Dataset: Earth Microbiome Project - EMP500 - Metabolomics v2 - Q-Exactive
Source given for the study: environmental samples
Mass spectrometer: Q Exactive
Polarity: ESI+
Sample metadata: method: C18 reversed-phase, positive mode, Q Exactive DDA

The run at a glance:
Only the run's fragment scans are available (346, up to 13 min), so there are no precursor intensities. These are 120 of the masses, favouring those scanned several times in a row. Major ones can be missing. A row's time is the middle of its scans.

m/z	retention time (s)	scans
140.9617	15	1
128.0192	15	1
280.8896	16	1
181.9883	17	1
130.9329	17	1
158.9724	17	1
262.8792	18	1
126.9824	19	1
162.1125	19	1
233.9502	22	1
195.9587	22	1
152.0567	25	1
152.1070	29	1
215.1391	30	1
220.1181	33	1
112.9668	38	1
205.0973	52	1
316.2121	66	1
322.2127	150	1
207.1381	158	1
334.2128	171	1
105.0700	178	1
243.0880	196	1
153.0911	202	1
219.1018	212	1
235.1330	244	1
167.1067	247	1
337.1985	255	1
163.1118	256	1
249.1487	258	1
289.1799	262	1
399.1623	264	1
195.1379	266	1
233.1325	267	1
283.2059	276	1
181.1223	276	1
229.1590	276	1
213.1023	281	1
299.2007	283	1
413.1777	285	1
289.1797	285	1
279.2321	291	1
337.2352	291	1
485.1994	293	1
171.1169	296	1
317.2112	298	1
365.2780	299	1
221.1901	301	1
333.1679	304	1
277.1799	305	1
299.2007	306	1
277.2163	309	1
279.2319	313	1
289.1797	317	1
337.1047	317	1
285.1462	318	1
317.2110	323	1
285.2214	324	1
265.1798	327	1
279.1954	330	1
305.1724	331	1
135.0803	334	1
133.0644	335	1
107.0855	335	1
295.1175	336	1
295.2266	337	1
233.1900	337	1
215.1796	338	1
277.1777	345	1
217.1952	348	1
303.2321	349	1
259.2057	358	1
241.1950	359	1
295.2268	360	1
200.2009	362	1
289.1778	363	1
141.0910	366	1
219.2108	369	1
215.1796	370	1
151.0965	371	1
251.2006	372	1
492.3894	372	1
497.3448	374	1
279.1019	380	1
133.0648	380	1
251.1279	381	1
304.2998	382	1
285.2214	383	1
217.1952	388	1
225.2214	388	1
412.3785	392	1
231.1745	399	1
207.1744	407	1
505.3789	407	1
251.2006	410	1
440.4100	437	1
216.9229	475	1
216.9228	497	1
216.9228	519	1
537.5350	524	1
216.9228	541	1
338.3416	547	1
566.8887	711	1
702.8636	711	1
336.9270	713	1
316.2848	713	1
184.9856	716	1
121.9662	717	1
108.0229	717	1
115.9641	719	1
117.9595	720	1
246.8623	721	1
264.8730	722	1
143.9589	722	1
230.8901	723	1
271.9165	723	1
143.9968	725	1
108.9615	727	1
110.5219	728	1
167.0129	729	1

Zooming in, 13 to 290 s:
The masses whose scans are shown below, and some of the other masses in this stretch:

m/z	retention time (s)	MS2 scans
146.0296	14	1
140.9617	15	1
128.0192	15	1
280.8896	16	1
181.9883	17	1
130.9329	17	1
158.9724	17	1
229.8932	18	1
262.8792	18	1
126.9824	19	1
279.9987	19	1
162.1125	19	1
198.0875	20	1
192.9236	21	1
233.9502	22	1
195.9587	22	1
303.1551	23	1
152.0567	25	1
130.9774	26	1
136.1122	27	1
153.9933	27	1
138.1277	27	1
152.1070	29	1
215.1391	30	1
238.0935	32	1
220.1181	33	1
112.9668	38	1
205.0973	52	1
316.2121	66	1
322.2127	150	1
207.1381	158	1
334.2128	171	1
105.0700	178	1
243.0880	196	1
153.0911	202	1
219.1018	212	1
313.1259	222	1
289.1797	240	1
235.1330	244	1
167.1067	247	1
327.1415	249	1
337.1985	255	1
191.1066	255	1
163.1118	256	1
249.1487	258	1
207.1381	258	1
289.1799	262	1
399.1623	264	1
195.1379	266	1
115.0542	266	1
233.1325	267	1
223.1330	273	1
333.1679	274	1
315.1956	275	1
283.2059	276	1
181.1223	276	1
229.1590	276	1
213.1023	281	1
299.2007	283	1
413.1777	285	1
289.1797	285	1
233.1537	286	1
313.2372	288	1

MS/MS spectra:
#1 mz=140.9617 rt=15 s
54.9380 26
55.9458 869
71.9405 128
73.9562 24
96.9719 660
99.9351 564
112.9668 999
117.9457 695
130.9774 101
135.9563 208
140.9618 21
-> Likely inorganic or metal-containing ion.

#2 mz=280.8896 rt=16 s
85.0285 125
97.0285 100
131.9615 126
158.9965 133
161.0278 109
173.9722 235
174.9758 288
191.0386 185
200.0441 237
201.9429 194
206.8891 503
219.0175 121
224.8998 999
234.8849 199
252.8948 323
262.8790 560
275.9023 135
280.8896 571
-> Tentative composition C9H3ClKO2S2+.

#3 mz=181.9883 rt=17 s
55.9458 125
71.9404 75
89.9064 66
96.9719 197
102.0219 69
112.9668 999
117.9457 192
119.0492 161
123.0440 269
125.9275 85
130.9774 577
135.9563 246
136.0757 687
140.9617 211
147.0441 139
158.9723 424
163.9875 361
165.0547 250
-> Likely inorganic or metal-containing ion. This scan alone may not settle the call.

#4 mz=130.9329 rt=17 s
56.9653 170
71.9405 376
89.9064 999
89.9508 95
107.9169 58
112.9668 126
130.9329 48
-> Likely inorganic or metal-containing ion.

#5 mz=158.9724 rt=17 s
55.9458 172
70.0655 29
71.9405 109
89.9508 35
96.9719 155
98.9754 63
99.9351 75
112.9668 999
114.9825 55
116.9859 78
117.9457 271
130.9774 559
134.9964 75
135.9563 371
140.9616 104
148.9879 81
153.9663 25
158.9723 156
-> Likely inorganic or metal-containing ion.

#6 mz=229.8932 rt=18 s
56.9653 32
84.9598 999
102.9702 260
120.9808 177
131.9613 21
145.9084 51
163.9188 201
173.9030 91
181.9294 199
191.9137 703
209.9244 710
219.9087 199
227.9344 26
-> Likely inorganic or metal-containing ion.

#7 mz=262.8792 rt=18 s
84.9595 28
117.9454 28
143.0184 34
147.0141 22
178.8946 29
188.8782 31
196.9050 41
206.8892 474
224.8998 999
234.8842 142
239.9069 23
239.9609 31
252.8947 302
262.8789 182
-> Likely inorganic or metal-containing ion.

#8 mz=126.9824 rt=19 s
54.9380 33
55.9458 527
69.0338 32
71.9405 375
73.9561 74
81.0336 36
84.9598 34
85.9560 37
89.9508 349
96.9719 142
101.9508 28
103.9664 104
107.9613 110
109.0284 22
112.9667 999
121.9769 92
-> Likely inorganic or metal-containing ion.

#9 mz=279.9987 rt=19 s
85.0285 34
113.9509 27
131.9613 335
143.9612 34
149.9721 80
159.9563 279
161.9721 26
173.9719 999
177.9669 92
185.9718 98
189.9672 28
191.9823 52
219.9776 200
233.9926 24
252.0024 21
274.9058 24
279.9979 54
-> Likely inorganic or metal-containing ion.

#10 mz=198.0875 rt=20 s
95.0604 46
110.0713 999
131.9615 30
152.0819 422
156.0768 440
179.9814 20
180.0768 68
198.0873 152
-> Peaks explained: 180.0768 C8H10N3O2+, 156.0768 C6H10N3O2+, 152.0819 C7H10N3O+, 110.0713 C5H8N3+, 95.0604 C5H7N2+. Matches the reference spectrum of N-Acetylhistidine. Formula C8H11N3O3, ion [M+H]+, structure N(C(C)=O)C(Cc1cnc[nH]1)C(=O)O. Isomers are not excluded.

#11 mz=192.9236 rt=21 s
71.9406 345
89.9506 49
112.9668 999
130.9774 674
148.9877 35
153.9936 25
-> Likely inorganic or metal-containing ion.

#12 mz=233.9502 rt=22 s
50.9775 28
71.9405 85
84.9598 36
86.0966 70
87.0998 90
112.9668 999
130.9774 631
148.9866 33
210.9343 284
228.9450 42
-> Likely inorganic or metal-containing ion.

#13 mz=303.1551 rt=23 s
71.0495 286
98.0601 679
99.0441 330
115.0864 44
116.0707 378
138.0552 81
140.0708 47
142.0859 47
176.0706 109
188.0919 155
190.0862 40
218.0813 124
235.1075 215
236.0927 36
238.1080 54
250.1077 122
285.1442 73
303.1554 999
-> Fragment formulas: 116.0707 C5H10NO2+, 98.0601 C5H8NO+. Tentatively Mycosporine glutaminol, COC1=C(NC(CO)CCC(N)=O)CC(O)(CO)CC1=O (C13H22N2O6, [M+H]+).
Chance of each structure for C13H22N2O6 [M+H]+:
- Mycosporine glutaminol, COC1=C(NC(CO)CCC(N)=O)CC(O)(CO)CC1=O, p=0.63
- Mycosporine-ornithine, COC1=C(NCCCC(N)C(=O)O)CC(O)(CO)CC1=O, p=0.07
- not listed, p=0.30

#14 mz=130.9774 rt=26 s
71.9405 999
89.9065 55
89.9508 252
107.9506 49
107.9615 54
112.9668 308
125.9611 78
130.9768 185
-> Likely inorganic or metal-containing ion.

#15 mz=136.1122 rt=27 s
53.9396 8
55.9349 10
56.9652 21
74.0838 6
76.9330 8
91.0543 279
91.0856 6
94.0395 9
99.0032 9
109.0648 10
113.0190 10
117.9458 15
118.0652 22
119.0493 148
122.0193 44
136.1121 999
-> Ion formula C9H14N+; adduct and structure open.

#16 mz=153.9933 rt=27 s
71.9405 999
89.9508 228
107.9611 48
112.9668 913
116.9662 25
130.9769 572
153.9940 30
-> Likely inorganic or metal-containing ion.

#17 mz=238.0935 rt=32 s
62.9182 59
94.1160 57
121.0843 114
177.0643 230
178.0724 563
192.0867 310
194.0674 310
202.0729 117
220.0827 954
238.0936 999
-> Assigned ions: 220.0827 C9H10N5O2+, 194.0674 C7H8N5O2+, 178.0724 C7H8N5O+. Putatively Biopterin (C9H11N5O3, [M+H]+): c12nc(C(O)C(C)O)cnc1[nH]c(=N)nc2O

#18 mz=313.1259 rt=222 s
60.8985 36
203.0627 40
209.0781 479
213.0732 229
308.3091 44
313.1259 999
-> Fragments: 213.0732 C8H14NaO5+, 209.0781 C9H14NaO4+. Ion formula C13H22NaO7+; adduct and structure open.
Chance of each structure for C13H22O7 [M+Na]+:
- COC(=O)CC(C)OC(=O)CC(C)OC(=O)CC(C)O, p=0.33
- not listed, p=0.67

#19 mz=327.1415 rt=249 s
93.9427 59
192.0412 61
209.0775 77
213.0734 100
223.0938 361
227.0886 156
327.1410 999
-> Assigned ions: 227.0886 C9H16NaO5+, 223.0938 C10H16NaO4+, 213.0734 C8H14NaO5+, 209.0775 C9H14NaO4+. Likely formula C14H24O7 ([M+Na]+, ion C14H24NaO7+).
Chance of each structure for C14H24O7 [M+Na]+:
- CCOC(=O)CC(C)OC(=O)CC(C)OC(=O)CC(C)O, p=0.23
- 6-[4-(4-hydroxybutanoyloxy)butanoyloxy]hexanoic acid, O=C(O)CCCCCOC(=O)CCCOC(=O)CCCO, p=0.03
- not listed, p=0.74

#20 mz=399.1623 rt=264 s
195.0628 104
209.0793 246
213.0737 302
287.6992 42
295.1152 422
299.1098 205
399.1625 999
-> Assigned product ions: 295.1152 C13H20NaO6+, 213.0737 C8H14NaO5+. Likely formula C17H28O9 ([M+Na]+, ion C17H28NaO9+). Class: Carboxylic acids and derivatives.
Chance of each structure for C17H28O9 [M+Na]+:
- COC(=O)CC(C)OC(=O)CC(C)OC(=O)CC(C)OC(=O)CC(C)O (in silico), p=0.20
- not listed, p=0.80

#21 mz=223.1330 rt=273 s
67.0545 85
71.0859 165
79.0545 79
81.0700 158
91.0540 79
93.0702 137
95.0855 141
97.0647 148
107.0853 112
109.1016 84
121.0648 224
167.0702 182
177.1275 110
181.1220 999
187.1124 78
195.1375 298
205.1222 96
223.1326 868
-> Fragment formulas: 195.1375 C12H19O2+, 181.1220 C11H17O2+, 167.0702 C9H11O3+, 121.0648 C8H9O+, 81.0700 C6H9+, 71.0859 C5H11+. Ion formula C13H19O3+; adduct and structure open.

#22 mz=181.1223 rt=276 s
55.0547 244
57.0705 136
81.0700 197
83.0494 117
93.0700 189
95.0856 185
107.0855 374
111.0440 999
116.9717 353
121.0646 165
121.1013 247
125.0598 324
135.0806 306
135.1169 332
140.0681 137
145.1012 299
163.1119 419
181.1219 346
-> Assigned product ions: 163.1119 C11H15O+, 111.0440 C6H7O2+. Likely formula C11H16O2 ([M+H]+, ion C11H17O2+).

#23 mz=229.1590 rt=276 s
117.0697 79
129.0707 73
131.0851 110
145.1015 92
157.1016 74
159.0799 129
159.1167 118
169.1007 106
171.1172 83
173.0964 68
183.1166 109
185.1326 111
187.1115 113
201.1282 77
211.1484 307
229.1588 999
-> Peaks explained: 211.1484 C16H19+, 159.1167 C12H15+, 159.0799 C11H11O+. Ion formula C16H21O+; adduct and structure open.

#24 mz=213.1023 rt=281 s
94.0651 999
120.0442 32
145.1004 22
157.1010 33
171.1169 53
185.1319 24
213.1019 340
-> Best structure, with high confidence: 1,3-Diphenylurea, O=C(Nc1ccccc1)Nc1ccccc1 (C13H12N2O, [M+H]+). Class: Benzene and substituted derivatives.
Chance of each structure for C13H12N2O [M+H]+:
- 1,3-Diphenylurea, O=C(Nc1ccccc1)Nc1ccccc1, p=0.96
- not listed, p=0.04

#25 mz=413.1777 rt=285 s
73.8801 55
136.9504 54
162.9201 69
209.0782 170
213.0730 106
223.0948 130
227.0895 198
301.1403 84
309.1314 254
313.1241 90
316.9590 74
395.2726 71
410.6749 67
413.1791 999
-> Fragments: 309.1314 C14H22NaO6+, 227.0895 C9H16NaO5+, 223.0948 C10H16NaO4+, 209.0782 C9H14NaO4+. Likely formula C18H30O9 ([M+Na]+, ion C18H30NaO9+).
Chance of each structure for C18H30O9 [M+Na]+:
- CCOC(=O)CC(C)OC(=O)CC(C)OC(=O)CC(C)OC(=O)CC(C)O (in silico), p=0.19
- not listed, p=0.81

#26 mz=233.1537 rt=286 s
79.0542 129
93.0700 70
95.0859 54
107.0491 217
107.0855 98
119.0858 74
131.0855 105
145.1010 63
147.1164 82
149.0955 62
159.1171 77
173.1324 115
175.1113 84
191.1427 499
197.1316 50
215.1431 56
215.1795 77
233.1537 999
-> Assigned ions: 191.1427 C13H19O+, 173.1324 C13H17+, 131.0855 C10H11+, 107.0855 C8H11+, 107.0491 C7H7O+, 79.0542 C6H7+. Ion formula C15H21O2+; adduct and structure open.

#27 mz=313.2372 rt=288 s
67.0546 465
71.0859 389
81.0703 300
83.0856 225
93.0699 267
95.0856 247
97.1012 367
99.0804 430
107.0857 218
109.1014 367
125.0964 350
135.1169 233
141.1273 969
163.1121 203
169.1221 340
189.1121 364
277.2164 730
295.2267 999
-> Assigned product ions: 295.2267 C18H31O3+, 277.2164 C18H29O2+, 99.0804 C6H11O+, 67.0546 C5H7+. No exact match. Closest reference: FA 18:1;O2 ([M+H-H2O]+ 297.2424), shifted by +15.9949 (+O). Ion formula C18H33O4+. Treat the relationship as a lead only.

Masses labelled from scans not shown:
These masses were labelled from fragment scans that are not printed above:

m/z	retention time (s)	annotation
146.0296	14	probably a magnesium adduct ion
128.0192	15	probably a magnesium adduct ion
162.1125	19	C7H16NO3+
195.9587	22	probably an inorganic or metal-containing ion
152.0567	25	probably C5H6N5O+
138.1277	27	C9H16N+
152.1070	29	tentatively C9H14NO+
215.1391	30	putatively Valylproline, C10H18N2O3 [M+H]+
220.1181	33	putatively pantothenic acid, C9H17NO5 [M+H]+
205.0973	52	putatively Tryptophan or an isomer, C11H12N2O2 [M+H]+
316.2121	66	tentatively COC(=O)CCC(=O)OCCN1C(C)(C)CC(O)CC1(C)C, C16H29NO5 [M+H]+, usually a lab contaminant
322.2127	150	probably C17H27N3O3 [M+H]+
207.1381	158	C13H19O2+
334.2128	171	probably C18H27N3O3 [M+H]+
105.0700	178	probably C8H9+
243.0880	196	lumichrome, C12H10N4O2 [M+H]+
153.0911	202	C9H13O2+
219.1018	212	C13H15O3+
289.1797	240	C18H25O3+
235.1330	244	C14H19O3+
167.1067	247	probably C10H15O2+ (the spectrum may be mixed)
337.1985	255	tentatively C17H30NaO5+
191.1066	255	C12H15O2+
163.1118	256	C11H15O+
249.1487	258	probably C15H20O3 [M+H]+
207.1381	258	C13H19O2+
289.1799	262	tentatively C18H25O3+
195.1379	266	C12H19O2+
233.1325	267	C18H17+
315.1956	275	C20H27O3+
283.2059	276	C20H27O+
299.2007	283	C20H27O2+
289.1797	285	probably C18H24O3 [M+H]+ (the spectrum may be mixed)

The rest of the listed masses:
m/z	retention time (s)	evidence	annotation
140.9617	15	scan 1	probably an inorganic or metal-containing ion
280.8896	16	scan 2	tentatively C9H3ClKO2S2+
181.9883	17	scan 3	probably an inorganic or metal-containing ion
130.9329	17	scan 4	probably an inorganic or metal-containing ion
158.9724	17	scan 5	probably an inorganic or metal-containing ion
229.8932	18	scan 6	probably an inorganic or metal-containing ion
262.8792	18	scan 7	probably an inorganic or metal-containing ion
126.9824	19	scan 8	probably an inorganic or metal-containing ion
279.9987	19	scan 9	probably an inorganic or metal-containing ion
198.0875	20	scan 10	putatively N-Acetylhistidine, C8H11N3O3 [M+H]+
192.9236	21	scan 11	probably an inorganic or metal-containing ion
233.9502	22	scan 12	probably an inorganic or metal-containing ion
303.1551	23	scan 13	tentatively Mycosporine glutaminol, C13H22N2O6 [M+H]+
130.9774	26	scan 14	probably an inorganic or metal-containing ion
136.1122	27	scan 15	C9H14N+
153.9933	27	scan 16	probably an inorganic or metal-containing ion
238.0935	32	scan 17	putatively Biopterin, C9H11N5O3 [M+H]+
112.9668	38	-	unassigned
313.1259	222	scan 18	C13H22NaO7+
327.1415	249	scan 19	probably C14H24O7 [M+Na]+
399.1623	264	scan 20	probably C17H28O9 [M+Na]+
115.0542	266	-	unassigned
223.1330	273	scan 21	C13H19O3+
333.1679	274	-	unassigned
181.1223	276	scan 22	probably C11H16O2 [M+H]+
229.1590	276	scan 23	C16H21O+
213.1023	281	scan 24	1,3-Diphenylurea, C13H12N2O [M+H]+, usually a lab contaminant
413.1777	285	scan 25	probably C18H30O9 [M+Na]+
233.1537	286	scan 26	C15H21O2+
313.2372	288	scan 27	C18H33O4+